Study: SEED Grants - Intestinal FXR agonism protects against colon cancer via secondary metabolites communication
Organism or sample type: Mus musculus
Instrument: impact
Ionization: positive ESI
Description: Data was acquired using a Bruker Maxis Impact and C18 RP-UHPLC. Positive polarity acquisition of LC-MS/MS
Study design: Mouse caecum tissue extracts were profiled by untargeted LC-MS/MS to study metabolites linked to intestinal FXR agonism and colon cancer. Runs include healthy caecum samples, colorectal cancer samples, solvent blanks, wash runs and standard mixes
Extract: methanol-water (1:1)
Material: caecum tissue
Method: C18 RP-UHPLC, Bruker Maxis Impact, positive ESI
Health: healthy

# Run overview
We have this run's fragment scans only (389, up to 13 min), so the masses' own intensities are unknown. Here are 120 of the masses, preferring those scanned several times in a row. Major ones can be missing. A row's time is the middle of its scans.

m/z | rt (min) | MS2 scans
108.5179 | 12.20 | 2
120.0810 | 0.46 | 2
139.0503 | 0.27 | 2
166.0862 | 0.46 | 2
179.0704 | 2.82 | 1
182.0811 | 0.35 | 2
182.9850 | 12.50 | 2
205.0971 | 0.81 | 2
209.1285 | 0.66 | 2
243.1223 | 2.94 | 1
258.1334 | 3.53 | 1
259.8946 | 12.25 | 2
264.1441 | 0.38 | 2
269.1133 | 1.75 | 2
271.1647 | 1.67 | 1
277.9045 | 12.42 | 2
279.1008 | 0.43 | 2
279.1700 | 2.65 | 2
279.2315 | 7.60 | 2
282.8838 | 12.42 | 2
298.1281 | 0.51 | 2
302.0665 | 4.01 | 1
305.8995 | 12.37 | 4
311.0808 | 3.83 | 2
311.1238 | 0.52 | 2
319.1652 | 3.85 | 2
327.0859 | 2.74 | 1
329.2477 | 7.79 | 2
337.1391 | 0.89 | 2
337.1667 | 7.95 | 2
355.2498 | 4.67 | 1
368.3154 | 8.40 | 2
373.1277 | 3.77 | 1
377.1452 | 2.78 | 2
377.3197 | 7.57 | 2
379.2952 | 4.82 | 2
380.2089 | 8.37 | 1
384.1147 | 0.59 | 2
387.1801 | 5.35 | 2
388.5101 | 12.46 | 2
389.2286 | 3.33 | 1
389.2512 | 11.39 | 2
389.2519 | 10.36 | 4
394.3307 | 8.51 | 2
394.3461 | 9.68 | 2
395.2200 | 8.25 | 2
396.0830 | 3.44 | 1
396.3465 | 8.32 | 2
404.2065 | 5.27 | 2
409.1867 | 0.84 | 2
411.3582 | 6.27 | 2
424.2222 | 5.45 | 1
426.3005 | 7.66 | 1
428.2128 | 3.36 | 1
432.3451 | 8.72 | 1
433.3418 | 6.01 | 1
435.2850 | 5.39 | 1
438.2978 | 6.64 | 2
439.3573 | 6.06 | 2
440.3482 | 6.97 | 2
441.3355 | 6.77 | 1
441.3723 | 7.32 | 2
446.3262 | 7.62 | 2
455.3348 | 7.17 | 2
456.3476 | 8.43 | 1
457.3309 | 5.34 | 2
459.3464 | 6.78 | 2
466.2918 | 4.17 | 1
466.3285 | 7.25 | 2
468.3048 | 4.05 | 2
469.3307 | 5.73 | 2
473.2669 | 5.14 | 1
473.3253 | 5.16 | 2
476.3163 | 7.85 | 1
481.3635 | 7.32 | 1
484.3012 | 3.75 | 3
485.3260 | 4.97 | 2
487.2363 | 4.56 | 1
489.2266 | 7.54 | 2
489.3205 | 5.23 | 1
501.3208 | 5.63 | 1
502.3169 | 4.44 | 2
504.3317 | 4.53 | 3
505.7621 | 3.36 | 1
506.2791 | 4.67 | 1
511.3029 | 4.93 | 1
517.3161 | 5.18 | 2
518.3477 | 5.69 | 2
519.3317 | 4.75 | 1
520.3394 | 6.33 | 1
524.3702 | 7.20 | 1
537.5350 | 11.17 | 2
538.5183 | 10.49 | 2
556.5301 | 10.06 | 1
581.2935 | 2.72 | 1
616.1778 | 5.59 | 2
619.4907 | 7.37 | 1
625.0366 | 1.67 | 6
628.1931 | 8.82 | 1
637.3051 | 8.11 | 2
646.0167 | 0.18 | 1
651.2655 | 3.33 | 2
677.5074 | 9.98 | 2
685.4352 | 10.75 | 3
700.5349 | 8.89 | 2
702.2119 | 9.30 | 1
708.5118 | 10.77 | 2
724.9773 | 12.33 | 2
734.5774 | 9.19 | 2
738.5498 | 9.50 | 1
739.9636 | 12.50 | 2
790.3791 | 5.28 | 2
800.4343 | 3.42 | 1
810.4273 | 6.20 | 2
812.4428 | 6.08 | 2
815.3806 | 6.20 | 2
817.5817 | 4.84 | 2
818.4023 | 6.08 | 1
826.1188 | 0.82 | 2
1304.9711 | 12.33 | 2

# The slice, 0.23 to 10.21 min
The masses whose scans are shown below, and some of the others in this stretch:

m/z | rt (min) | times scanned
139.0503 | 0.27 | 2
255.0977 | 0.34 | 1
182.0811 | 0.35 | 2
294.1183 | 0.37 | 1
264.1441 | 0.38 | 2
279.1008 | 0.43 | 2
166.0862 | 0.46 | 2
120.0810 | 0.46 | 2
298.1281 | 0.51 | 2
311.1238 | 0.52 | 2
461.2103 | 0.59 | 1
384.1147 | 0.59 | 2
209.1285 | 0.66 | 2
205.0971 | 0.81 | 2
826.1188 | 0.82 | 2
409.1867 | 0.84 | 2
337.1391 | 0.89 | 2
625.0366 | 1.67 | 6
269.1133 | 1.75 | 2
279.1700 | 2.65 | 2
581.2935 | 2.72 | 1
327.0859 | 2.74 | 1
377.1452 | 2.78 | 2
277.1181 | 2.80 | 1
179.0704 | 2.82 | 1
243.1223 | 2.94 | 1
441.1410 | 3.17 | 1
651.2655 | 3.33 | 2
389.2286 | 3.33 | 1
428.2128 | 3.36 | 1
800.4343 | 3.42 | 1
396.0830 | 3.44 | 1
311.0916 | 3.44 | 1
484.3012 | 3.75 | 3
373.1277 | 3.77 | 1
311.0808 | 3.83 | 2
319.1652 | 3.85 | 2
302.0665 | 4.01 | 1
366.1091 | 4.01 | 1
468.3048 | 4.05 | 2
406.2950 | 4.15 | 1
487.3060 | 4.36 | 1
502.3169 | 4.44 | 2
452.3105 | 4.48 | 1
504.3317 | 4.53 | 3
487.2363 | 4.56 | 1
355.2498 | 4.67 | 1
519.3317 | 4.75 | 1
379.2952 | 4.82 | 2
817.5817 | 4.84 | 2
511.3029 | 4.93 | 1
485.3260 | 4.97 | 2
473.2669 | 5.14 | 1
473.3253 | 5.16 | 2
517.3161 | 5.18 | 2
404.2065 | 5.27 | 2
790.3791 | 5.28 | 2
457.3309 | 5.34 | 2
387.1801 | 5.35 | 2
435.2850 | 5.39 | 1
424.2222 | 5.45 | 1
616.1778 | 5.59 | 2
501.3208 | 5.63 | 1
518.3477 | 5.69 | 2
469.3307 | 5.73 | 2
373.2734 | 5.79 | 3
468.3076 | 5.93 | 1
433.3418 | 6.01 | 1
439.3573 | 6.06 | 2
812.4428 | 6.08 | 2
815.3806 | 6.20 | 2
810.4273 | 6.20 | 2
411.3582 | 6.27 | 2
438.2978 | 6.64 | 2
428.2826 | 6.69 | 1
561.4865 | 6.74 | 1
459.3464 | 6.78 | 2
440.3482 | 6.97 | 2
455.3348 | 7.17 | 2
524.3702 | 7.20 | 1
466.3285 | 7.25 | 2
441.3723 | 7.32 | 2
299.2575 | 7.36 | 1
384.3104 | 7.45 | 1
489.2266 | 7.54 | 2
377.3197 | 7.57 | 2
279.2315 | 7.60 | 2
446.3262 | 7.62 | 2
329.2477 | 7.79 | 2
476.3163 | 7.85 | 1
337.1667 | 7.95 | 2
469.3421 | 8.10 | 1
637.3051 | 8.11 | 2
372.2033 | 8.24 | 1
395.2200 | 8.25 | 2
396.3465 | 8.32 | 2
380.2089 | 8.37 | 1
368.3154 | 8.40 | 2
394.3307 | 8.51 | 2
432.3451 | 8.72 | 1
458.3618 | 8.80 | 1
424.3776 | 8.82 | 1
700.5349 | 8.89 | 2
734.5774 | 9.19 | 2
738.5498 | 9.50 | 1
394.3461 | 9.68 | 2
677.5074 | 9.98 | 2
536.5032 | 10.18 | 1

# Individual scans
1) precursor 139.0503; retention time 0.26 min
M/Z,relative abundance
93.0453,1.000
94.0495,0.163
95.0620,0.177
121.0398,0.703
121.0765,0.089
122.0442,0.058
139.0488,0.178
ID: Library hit: Urocanic acid; C6H6N2O2; [M+H]+; O=C(O)C=Cc1c[nH]cn1. Class: Azoles.
Peak assignments:
m/z 93.0453 C5H5N2+ (CH2O2 lost)
m/z 121.0398 C6H5N2O+ (H2O lost)
m/z 139.0488 precursor

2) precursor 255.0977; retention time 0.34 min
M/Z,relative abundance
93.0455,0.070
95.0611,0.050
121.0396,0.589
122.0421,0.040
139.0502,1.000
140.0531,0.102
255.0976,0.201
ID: The ion is C11H15N2O5+. Confidence 0.99.
Peak assignments:
m/z 93.0455 C5H5N2+
m/z 95.0611 C5H7N2+
m/z 121.0396 C6H5N2O+
m/z 139.0502 C6H7N2O2+
m/z 255.0976 precursor

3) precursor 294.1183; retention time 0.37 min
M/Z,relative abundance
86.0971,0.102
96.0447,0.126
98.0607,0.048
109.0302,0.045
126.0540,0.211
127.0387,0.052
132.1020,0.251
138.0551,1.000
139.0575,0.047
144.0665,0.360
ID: C11H20NO8+; most likely C11H19NO8 as [M+H]+. No structure assigned. Confidence 0.97. Likely class: Organooxygen compounds.
Ranked candidates for C11H19NO8 [M+H]+:
N-Acetylmuramic Acid, CC(=O)NC1C(O)OC(CO)C(O)C1OC(C)C(=O)O 49%
none of these 51%
Peak assignments:
m/z 86.0971 C5H12N+
m/z 96.0447 C5H6NO+
m/z 98.0607 C5H8NO+
m/z 126.0540 C6H8NO2+
m/z 127.0387 C6H7O3+
m/z 132.1020 C6H14NO2+
m/z 138.0551 C7H8NO2+

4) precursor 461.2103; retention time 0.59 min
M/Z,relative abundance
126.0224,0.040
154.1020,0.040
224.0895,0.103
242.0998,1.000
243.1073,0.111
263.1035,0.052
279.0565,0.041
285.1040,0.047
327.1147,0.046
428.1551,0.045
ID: The ion is C18H34N2NaO10+. This scan alone may not settle the call. Confidence 0.95.
Peak assignments:
m/z 224.0895 C9H15NNaO4+
m/z 242.0998 C9H17NNaO5+
m/z 243.1073 C8H19O8+
m/z 327.1147 C12H20N2NaO7+

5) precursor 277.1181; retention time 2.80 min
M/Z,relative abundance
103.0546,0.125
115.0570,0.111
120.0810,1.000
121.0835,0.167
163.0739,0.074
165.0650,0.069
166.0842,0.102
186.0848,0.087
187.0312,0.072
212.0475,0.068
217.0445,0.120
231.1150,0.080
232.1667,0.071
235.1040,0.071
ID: The ion is C14H17N2O4+. Confidence 0.98. Likely class: Carboxylic acids and derivatives.
Ranked candidates for C14H18N2O5 [M+H-H2O]+:
Glutamylphenylalanine, NC(CCC(=O)NC(Cc1ccccc1)C(=O)O)C(=O)O 28%
none of these 72%
Peak assignments:
m/z 103.0546 C8H7+
m/z 120.0810 C8H10N+
m/z 165.0650 C8H9N2O2+

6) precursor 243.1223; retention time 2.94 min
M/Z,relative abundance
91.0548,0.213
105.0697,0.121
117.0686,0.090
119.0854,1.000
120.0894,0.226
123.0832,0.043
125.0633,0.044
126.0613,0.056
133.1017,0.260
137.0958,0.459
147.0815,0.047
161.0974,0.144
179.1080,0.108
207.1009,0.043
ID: C12H19O5+; most likely C12H18O5 as [M+H]+. No structure assigned. Confidence 0.94.
Peak assignments:
m/z 91.0548 C7H7+
m/z 105.0697 C8H9+
m/z 119.0854 C9H11+
m/z 133.1017 C10H13+
m/z 137.0958 C9H13O+
m/z 207.1009 C12H15O3+ (2 H2O lost)

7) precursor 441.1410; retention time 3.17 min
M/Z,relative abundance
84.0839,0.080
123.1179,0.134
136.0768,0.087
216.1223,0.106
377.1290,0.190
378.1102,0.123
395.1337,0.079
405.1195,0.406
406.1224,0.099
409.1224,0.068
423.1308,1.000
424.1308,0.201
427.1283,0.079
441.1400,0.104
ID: Formula C19H17FN8O4 ([M+H]+), rings plus double bonds: 15. No structure assigned.
Peak assignments:
m/z 136.0768 C5H11FNO2+
m/z 378.1102 C18H13FN7O2+ (CH5NO2 lost)
m/z 405.1195 C19H15N7O4+•
m/z 423.1308 C19H16FN8O3+ (H2O lost)
m/z 427.1283 C18H16FN8O4+ (CH2 lost)
m/z 441.1400 precursor

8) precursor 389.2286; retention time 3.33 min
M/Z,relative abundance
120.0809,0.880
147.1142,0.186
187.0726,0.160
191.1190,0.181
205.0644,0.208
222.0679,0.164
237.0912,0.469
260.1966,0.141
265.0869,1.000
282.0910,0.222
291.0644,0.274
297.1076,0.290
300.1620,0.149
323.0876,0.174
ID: Small ions: 120.0809 C8H10N+. No confident formula. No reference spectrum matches.

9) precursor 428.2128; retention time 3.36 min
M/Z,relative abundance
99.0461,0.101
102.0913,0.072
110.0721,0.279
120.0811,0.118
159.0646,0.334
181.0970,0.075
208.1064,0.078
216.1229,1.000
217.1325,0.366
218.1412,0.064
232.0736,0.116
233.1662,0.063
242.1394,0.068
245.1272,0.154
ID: Small ions: 120.0811 C8H10N+, 102.0913 C5H12NO+. No confident formula. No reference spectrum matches.

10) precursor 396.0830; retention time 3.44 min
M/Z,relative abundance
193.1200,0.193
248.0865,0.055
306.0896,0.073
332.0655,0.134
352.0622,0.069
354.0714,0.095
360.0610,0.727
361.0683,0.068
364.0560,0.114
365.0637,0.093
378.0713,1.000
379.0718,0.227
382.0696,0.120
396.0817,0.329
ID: Mass differences fit CH4O to 364.0560, 2 H2O to 360.0610. Tentative formulas, best first: C14H19N3NaO7S+, score 0.21. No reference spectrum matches.

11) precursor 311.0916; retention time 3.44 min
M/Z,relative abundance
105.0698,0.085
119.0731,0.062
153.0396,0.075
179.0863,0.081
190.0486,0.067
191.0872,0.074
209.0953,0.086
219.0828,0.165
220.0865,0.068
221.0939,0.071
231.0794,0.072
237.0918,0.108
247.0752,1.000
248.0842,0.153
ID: The ion is C18H15O5+. Confidence 0.97.
Peak assignments:
m/z 105.0698 C8H9+
m/z 179.0863 C14H11+
m/z 209.0953 C15H13O+
m/z 231.0794 C17H11O+ (CH4O4 lost)
m/z 237.0918 C16H13O2+ (C2H2O3 lost)
m/z 247.0752 C17H11O2+ (CH2O2 + H2O lost)

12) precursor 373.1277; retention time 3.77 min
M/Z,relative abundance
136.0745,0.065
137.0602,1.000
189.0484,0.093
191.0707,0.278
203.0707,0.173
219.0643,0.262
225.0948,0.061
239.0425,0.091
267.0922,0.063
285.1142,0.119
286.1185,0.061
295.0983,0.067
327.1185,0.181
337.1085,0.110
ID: The ion is C20H21O7+. Confidence 0.96.
Peak assignments:
m/z 137.0602 C8H9O2+
m/z 191.0707 C11H11O3+
m/z 203.0707 C12H11O3+
m/z 219.0643 C12H11O4+

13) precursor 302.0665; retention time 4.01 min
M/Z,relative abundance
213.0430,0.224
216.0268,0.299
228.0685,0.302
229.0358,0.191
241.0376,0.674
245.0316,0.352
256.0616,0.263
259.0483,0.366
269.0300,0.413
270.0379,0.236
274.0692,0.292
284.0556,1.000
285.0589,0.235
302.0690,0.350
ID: Ion formula probably C15H12NO6+. This scan alone may not settle the call.

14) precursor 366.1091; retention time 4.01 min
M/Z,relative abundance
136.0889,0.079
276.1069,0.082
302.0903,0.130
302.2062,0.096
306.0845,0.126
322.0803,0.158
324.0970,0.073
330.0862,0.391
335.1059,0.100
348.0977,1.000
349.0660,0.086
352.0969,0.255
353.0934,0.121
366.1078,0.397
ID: Mass differences fit H2O to 348.0977. Tentative formulas, best first: C19H16N3O5+, score 0.13. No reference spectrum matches.

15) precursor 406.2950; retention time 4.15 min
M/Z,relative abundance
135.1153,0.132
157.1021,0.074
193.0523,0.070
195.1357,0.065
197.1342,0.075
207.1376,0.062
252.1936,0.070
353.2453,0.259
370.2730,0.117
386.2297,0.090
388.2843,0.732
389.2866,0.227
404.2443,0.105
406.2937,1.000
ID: The ion is C24H40NO4+. Confidence 0.96.
Peak assignments:
m/z 157.1021 C12H13+
m/z 207.1376 C13H19O2+
m/z 370.2730 C24H36NO2+ (2 H2O lost)
m/z 388.2843 C24H38NO3+ (H2O lost)
m/z 406.2937 precursor

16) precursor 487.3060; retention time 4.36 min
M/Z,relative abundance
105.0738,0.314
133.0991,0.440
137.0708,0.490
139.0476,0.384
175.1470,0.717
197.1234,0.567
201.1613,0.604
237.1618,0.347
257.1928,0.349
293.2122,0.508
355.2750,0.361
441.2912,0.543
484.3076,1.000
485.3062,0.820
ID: Ion formula probably C29H43O6+. This scan alone may not settle the call.

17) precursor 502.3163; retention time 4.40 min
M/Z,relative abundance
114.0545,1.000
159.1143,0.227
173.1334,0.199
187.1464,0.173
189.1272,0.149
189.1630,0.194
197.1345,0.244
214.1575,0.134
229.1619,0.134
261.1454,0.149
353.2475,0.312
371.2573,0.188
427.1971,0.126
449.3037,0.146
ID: Ion formula probably C29H44NO6+. Confidence 0.84.
Peak assignments:
m/z 114.0545 C5H8NO2+
m/z 189.1272 C13H17O+
m/z 189.1630 C14H21+
m/z 353.2475 C24H33O2+
m/z 371.2573 C24H35O3+

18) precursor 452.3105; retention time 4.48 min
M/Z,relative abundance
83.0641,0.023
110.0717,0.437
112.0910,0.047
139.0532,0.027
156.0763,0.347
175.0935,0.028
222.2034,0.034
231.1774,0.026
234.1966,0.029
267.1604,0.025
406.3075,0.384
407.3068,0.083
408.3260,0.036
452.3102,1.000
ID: C24H42N3O5+; most likely C24H41N3O5 as [M+H]+. No structure assigned. Confidence 0.90. Likely class: Carboxylic acids and derivatives.
Ranked candidates for C24H41N3O5 [M+H]+:
O=C(O)CCCCCCCCCCCCCCCCC(=O)NC(Cc1cnc[nH]1)C(=O)O (in silico) 12%
O=C(CCCCCCCC1OC1CCCCCCCCO)NC(Cc1cnc[nH]1)C(=O)O (in silico) 4%
none of these 84%
Peak assignments:
m/z 110.0717 C5H8N3+
m/z 139.0532 C11H7+
m/z 156.0763 C6H10N3O2+
m/z 234.1966 C14H24N3+
m/z 406.3075 C23H40N3O3+ (CH2O2 lost)
m/z 452.3102 precursor

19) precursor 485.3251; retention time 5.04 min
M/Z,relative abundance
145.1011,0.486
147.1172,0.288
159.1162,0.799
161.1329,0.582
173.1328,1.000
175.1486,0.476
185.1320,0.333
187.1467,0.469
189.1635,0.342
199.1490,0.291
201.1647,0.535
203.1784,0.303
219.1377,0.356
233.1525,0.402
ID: C30H45O5+; most likely C30H44O5 as [M+H]+. No structure assigned. Confidence 0.80. Likely class: Prenol lipids.
Peak assignments:
m/z 145.1011 C11H13+
m/z 147.1172 C11H15+
m/z 159.1162 C12H15+
m/z 161.1329 C12H17+
m/z 173.1328 C13H17+
m/z 175.1486 C13H19+
m/z 185.1320 C14H17+
m/z 189.1635 C14H21+
m/z 203.1784 C15H23+
m/z 219.1377 C14H19O2+
m/z 233.1525 C15H21O2+

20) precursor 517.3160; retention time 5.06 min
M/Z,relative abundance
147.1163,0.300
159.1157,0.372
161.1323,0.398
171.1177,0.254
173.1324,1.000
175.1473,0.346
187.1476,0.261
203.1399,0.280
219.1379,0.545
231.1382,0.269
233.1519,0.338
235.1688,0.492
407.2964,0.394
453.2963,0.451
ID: C30H45O7+; most likely C30H44O7 as [M+H]+. No structure assigned. Confidence 0.94.
Peak assignments:
m/z 147.1163 C11H15+
m/z 161.1323 C12H17+
m/z 171.1177 C13H15+
m/z 173.1324 C13H17+
m/z 175.1473 C13H19+
m/z 187.1476 C14H19+
m/z 219.1379 C14H19O2+
m/z 231.1382 C15H19O2+
m/z 235.1688 C15H23O2+

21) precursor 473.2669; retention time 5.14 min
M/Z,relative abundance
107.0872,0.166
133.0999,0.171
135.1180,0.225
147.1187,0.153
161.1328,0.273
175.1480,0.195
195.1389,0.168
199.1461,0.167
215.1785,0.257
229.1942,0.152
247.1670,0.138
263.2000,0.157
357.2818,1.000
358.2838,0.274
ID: Small ions: 161.1328 C12H17+. No confident formula. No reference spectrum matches.

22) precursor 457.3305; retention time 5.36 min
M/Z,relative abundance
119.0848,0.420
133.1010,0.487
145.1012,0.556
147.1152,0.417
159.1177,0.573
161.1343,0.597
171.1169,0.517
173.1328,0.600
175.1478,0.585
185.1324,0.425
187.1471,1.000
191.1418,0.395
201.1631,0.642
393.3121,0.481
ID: The ion is C29H45O4+. Confidence 1.00. Likely class: Prenol lipids.
Ranked candidates for C29H44O4 [M+H]+:
30-Norhederagenin, C=C1CCC2(C(=O)O)CCC3(C)C(=CCC4C5(C)CCC(O)C(C)(CO)C5CCC43C)C2C1 6%
CC1=C2C3=CCC4C5(C)CC(O)C(O)C(C)C5CCC4(C)C3(C)CCC2(C(=O)O)CCC1C 5%
none of these 89%
Peak assignments:
m/z 119.0848 C9H11+
m/z 133.1010 C10H13+
m/z 145.1012 C11H13+
m/z 159.1177 C12H15+
m/z 171.1169 C13H15+
m/z 173.1328 C13H17+
m/z 175.1478 C13H19+
m/z 185.1324 C14H17+
m/z 187.1471 C14H19+
m/z 201.1631 C15H21+

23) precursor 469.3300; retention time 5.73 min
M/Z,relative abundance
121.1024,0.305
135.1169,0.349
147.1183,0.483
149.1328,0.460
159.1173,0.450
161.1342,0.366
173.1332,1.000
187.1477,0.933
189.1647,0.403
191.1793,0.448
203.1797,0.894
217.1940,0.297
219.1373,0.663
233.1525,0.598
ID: The ion is C30H45O4+. Confidence 1.00. Likely class: Prenol lipids.
Peak assignments:
m/z 135.1169 C10H15+
m/z 149.1328 C11H17+
m/z 159.1173 C12H15+
m/z 173.1332 C13H17+
m/z 187.1477 C14H19+
m/z 191.1793 C14H23+
m/z 203.1797 C15H23+
m/z 217.1940 C16H25+
m/z 219.1373 C14H19O2+
m/z 233.1525 C15H21O2+

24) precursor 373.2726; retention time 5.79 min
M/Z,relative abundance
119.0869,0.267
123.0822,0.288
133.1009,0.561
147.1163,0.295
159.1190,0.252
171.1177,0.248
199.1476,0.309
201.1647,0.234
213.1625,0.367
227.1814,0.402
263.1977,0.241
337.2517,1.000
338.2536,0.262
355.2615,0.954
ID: The ion is C24H37O3+. Confidence 1.00. Likely class: Steroids and steroid derivatives.
Peak assignments:
m/z 133.1009 C10H13+
m/z 147.1163 C11H15+
m/z 171.1177 C13H15+
m/z 199.1476 C15H19+
m/z 201.1647 C15H21+
m/z 337.2517 C24H33O+ (2 H2O lost)
m/z 355.2615 C24H35O2+ (H2O lost)

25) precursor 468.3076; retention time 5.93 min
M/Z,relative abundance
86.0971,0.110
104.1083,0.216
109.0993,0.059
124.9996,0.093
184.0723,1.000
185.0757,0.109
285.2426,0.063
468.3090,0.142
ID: LPC 14:0, C22H46NO7P, [M+H]+; lysophosphatidylcholine by its class-specific fragments.
Peak assignments:
m/z 86.0971 C5H12N+
m/z 124.9996 C2H6O4P+
m/z 184.0723 C5H15NO4P+
m/z 285.2426 C17H33O3+
m/z 468.3090 precursor

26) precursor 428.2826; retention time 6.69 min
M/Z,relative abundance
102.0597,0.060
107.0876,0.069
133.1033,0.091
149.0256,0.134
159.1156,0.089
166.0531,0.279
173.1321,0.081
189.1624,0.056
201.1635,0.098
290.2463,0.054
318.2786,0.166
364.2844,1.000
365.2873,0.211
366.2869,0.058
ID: C23H42NO4S+; most likely C23H41NO4S as [M+H]+. No structure assigned. Confidence 0.93. Likely class: Carboxylic acids and derivatives.
Peak assignments:
m/z 166.0531 C5H12NO3S+
m/z 173.1321 C13H17+
m/z 201.1635 C15H21+
m/z 318.2786 C21H36NO+
m/z 364.2844 C22H38NO3+ (CH4OS lost)

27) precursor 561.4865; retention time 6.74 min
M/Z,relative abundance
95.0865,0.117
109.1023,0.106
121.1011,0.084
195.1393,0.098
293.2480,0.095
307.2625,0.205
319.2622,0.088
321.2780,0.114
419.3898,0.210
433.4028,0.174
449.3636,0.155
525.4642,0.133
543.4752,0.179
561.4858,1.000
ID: The ion is C36H65O4+. Confidence 1.00. Likely class: Fatty Acyls.
Peak assignments:
m/z 95.0865 C7H11+
m/z 121.1011 C9H13+
m/z 293.2480 C19H33O2+
m/z 307.2625 C20H35O2+
m/z 319.2622 C21H35O2+
m/z 321.2780 C21H37O2+
m/z 419.3898 C28H51O2+
m/z 433.4028 C29H53O2+
m/z 449.3636 C28H49O4+
m/z 525.4642 C36H61O2+ (2 H2O lost)
m/z 543.4752 C36H63O3+ (H2O lost)
m/z 561.4858 precursor

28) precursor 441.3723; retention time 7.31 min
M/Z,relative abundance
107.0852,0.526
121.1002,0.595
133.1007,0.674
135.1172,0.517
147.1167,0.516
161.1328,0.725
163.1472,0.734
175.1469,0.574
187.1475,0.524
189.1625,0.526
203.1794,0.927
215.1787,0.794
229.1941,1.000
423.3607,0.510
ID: The ion is C30H49O2+. Confidence 1.00. Likely class: Prenol lipids.
Peak assignments:
m/z 107.0852 C8H11+
m/z 121.1002 C9H13+
m/z 133.1007 C10H13+
m/z 135.1172 C10H15+
m/z 147.1167 C11H15+
m/z 161.1328 C12H17+
m/z 163.1472 C12H19+
m/z 187.1475 C14H19+
m/z 203.1794 C15H23+
m/z 215.1787 C16H23+
m/z 229.1941 C17H25+
m/z 423.3607 C30H47O+ (H2O lost)

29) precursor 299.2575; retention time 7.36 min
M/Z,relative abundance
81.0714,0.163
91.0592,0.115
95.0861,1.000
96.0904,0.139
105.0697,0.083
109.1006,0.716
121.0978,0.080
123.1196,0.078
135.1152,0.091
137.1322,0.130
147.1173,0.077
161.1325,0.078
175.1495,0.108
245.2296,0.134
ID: The ion is C18H35O3+. Confidence 0.99.
Peak assignments:
m/z 95.0861 C7H11+
m/z 105.0697 C8H9+
m/z 109.1006 C8H13+
m/z 137.1322 C10H17+
m/z 147.1173 C11H15+
m/z 161.1325 C12H17+

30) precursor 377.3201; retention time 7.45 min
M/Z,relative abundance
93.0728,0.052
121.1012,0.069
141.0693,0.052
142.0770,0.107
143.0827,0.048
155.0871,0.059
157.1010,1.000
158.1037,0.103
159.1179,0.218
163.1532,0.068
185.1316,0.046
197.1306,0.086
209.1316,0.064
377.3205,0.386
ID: Tentative formulas, best first: C28H41+, score 0.75. Assuming C28H41+: fragments: 209.1316 C16H17+, 185.1316 C14H17+, 157.1010 C12H13+, 141.0693 C11H9+, 121.1012 C9H13+. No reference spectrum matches.

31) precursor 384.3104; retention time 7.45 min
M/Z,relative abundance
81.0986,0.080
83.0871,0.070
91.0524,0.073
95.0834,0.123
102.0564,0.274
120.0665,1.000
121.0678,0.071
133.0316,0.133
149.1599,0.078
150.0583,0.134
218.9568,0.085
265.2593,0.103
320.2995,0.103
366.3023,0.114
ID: The ion is C22H42NO4+. Confidence 0.97. Likely class: Carboxylic acids and derivatives.
Peak assignments:
m/z 120.0665 C4H10NO3+

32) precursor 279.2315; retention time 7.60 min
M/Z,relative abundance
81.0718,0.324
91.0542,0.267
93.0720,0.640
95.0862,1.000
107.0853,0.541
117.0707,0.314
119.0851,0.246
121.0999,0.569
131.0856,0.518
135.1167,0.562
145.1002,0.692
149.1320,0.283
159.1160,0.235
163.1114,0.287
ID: The ion is C18H31O2+. Confidence 1.00.
Peak assignments:
m/z 91.0542 C7H7+
m/z 95.0862 C7H11+
m/z 107.0853 C8H11+
m/z 117.0707 C9H9+
m/z 119.0851 C9H11+
m/z 131.0856 C10H11+
m/z 135.1167 C10H15+
m/z 145.1002 C11H13+
m/z 149.1320 C11H17+
m/z 163.1114 C11H15O+

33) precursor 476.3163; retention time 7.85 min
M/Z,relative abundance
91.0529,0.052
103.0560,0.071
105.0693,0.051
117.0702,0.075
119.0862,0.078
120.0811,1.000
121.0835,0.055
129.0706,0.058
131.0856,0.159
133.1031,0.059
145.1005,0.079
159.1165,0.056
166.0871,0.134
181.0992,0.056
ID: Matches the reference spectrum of FA 22:6 amide of phenylalanine: C31H41NO3, ion [M+H]+. Double-bond position and branching are not determined. Belongs to N-acyl amide.
Peak assignments:
m/z 105.0693 C8H9+
m/z 117.0702 C9H9+
m/z 119.0862 C9H11+
m/z 120.0811 C8H10N+
m/z 129.0706 C10H9+
m/z 131.0856 C10H11+
m/z 145.1005 C11H13+
m/z 159.1165 C12H15+
m/z 166.0871 C9H12NO2+

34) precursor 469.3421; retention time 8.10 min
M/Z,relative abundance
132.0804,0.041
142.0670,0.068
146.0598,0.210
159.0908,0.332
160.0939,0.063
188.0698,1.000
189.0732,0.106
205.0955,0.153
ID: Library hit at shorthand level: FA 18:1 amide of tryptophan | C29H44N2O3 | [M+H]+. Double-bond position and branching are not determined. Class: N-acyl amide.
Peak assignments:
m/z 132.0804 C9H10N+
m/z 146.0598 C9H8NO+
m/z 159.0908 C10H11N2+
m/z 188.0698 C11H10NO2+

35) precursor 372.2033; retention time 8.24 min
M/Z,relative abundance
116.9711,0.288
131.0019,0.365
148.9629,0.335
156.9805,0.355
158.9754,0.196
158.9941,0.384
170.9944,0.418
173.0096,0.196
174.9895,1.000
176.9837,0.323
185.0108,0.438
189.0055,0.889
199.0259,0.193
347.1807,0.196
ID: No confident formula. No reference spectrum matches.

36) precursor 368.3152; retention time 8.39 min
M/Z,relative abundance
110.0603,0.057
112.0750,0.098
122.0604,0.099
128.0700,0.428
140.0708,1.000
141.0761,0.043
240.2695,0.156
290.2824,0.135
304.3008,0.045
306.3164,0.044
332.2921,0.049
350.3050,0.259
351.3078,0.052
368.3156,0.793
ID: The ion is C22H42NO3+. Confidence 0.94.
Peak assignments:
m/z 110.0603 C6H8NO+
m/z 112.0750 C6H10NO+
m/z 122.0604 C7H8NO+
m/z 128.0700 C6H10NO2+
m/z 140.0708 C7H10NO2+
m/z 240.2695 C16H34N+
m/z 304.3008 C21H38N+ (CH2O2 + H2O lost)
m/z 306.3164 C21H40N+ (CH2O3 lost)
m/z 350.3050 C22H40NO2+ (H2O lost)
m/z 368.3156 precursor

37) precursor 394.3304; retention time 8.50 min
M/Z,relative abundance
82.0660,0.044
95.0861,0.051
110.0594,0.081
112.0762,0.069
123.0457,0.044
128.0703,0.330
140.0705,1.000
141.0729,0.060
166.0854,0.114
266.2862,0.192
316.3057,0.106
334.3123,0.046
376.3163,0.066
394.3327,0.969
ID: The ion is C24H44NO3+. Confidence 0.96.
Peak assignments:
m/z 82.0660 C5H8N+
m/z 95.0861 C7H11+
m/z 110.0594 C6H8NO+
m/z 112.0762 C6H10NO+
m/z 128.0703 C6H10NO2+
m/z 140.0705 C7H10NO2+
m/z 166.0854 C9H12NO2+
m/z 394.3327 precursor

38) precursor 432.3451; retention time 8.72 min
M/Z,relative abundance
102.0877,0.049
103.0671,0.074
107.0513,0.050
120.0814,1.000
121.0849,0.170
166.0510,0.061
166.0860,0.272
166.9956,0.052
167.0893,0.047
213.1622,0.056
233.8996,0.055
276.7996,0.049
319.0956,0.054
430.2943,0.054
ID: C27H46NO3+; most likely C27H45NO3 as [M+H]+. No structure assigned. This scan alone may not settle the call. Confidence 0.74.
Peak assignments:
m/z 120.0814 C8H10N+
m/z 166.0860 C9H12NO2+

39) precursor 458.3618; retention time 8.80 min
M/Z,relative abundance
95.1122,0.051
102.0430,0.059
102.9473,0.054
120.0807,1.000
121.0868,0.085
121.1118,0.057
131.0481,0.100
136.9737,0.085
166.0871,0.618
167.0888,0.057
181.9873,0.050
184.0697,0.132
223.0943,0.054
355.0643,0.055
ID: A weak lead: FA 20:1 amide of phenylalanine, C29H47NO3, [M+H]+. This scan alone may not settle the call. Confidence 0.62.
Peak assignments:
m/z 120.0807 C8H10N+
m/z 131.0481 C9H7O+
m/z 166.0871 C9H12NO2+

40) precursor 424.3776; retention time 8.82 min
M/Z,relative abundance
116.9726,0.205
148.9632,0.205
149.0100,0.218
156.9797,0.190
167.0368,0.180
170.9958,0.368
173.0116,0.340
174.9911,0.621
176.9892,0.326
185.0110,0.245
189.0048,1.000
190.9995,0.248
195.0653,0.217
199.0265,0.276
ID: No confident formula. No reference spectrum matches.

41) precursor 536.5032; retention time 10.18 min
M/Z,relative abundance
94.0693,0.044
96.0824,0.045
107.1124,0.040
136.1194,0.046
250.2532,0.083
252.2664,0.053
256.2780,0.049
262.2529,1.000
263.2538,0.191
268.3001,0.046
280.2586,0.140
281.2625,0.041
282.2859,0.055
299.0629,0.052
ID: C34H66NO3+; most likely C34H65NO3 as [M+H]+. No structure assigned. Confidence 0.91. Likely class: Sphingolipids. This scan alone may not settle the call.
Peak assignments:
m/z 250.2532 C17H32N+
m/z 262.2529 C18H32N+
m/z 268.3001 C18H38N+

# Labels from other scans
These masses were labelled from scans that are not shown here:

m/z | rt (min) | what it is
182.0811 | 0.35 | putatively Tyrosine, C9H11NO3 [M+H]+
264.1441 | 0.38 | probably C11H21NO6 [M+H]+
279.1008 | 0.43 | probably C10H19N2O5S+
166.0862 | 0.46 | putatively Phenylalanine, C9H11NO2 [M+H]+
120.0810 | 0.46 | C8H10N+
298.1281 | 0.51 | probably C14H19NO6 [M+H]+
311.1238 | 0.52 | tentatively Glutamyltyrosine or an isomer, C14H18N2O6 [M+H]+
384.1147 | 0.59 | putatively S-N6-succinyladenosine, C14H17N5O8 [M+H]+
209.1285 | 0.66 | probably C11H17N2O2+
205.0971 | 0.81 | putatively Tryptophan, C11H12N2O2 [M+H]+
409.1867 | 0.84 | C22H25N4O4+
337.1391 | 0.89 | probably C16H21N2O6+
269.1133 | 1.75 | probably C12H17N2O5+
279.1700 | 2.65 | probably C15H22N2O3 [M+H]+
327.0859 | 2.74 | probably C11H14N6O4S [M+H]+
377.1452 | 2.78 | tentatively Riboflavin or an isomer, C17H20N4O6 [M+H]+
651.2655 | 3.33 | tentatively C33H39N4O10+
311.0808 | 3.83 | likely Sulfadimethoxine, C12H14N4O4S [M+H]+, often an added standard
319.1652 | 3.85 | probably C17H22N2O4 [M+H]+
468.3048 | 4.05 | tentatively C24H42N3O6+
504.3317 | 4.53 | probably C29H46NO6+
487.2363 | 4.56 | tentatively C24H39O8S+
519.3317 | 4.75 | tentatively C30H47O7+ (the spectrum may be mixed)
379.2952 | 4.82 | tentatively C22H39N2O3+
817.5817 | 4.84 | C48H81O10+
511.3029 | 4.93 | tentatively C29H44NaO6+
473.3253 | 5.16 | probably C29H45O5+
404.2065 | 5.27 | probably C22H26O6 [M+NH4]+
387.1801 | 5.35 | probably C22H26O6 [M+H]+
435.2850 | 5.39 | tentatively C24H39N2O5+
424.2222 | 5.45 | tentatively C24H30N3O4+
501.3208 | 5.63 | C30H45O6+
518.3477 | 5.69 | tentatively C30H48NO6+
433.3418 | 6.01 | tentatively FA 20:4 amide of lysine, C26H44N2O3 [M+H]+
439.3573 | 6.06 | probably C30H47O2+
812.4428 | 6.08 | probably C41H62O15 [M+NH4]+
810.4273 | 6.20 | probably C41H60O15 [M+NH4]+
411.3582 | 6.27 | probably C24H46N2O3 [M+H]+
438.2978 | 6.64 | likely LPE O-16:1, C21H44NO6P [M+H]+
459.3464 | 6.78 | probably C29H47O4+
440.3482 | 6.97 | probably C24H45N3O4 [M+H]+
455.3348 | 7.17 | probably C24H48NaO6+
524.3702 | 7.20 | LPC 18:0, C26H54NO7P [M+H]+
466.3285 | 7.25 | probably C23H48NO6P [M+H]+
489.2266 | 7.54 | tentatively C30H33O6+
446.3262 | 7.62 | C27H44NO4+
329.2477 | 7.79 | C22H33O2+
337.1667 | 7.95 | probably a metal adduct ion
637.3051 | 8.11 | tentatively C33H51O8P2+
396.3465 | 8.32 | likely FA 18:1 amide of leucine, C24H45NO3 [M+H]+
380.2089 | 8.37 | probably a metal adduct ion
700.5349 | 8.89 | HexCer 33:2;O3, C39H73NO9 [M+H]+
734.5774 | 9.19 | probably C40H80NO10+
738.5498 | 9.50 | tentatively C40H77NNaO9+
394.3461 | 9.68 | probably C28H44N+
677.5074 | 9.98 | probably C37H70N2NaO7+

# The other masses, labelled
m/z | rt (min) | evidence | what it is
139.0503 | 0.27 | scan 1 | putatively Urocanic acid, C6H6N2O2 [M+H]+
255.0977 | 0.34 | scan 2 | C11H15N2O5+
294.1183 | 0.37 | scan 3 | probably C11H19NO8 [M+H]+
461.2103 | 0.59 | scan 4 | probably C18H34N2NaO10+
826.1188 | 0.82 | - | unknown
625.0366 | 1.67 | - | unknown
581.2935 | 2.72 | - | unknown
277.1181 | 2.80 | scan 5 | C14H17N2O4+
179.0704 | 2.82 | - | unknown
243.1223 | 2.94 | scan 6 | probably C12H18O5 [M+H]+
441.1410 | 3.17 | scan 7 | probably C19H17FN8O4 [M+H]+
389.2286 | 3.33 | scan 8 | unknown
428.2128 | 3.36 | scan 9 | unknown
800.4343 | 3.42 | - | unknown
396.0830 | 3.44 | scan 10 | unknown
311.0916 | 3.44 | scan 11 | C18H15O5+
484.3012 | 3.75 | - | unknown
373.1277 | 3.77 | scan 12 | C20H21O7+
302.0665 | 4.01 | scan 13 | tentatively C15H12NO6+
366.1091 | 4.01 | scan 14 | unknown
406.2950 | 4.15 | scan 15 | C24H40NO4+
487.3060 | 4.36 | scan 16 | tentatively C29H43O6+
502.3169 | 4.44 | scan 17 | tentatively C29H44NO6+
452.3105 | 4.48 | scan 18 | probably C24H41N3O5 [M+H]+
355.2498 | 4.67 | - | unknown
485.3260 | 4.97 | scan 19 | probably C30H44O5 [M+H]+
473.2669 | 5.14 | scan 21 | unknown
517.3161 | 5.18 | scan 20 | probably C30H44O7 [M+H]+
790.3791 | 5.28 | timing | probably [2M+NH4]+ of the molecule that gives 387.1801 (C22H26O6)
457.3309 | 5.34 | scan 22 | C29H45O4+
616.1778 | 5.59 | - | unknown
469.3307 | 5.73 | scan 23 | C30H45O4+
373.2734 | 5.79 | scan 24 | C24H37O3+
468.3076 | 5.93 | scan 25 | LPC 14:0, C22H46NO7P [M+H]+
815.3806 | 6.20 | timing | probably [M+Na]+ of the molecule that gives 810.4273 (C41H60O15)
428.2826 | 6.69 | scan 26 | probably C23H41NO4S [M+H]+
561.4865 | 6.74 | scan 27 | C36H65O4+
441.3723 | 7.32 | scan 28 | C30H49O2+
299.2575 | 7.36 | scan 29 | C18H35O3+
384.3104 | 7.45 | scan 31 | C22H42NO4+
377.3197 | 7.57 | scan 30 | unknown
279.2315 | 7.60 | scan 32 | C18H31O2+
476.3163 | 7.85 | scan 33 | putatively FA 22:6 amide of phenylalanine, C31H41NO3 [M+H]+
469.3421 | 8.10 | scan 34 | putatively FA 18:1 amide of tryptophan, C29H44N2O3 [M+H]+
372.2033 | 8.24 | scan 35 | unknown
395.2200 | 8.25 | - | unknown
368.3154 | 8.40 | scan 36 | C22H42NO3+
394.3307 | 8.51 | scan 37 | C24H44NO3+
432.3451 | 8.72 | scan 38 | probably C27H45NO3 [M+H]+
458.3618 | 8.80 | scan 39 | tentatively FA 20:1 amide of phenylalanine, C29H47NO3 [M+H]+
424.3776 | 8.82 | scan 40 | unknown
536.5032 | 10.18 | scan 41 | probably C34H65NO3 [M+H]+

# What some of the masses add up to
- At 5.35 min, 2 masses probably come from one molecule, C22H26O6: 387.1801 [M+H]+ and 790.3791 [2M+NH4]+.
- At 6.20 min, 2 masses probably come from one molecule, C41H60O15: 810.4273 [M+NH4]+ and 815.3806 [M+Na]+.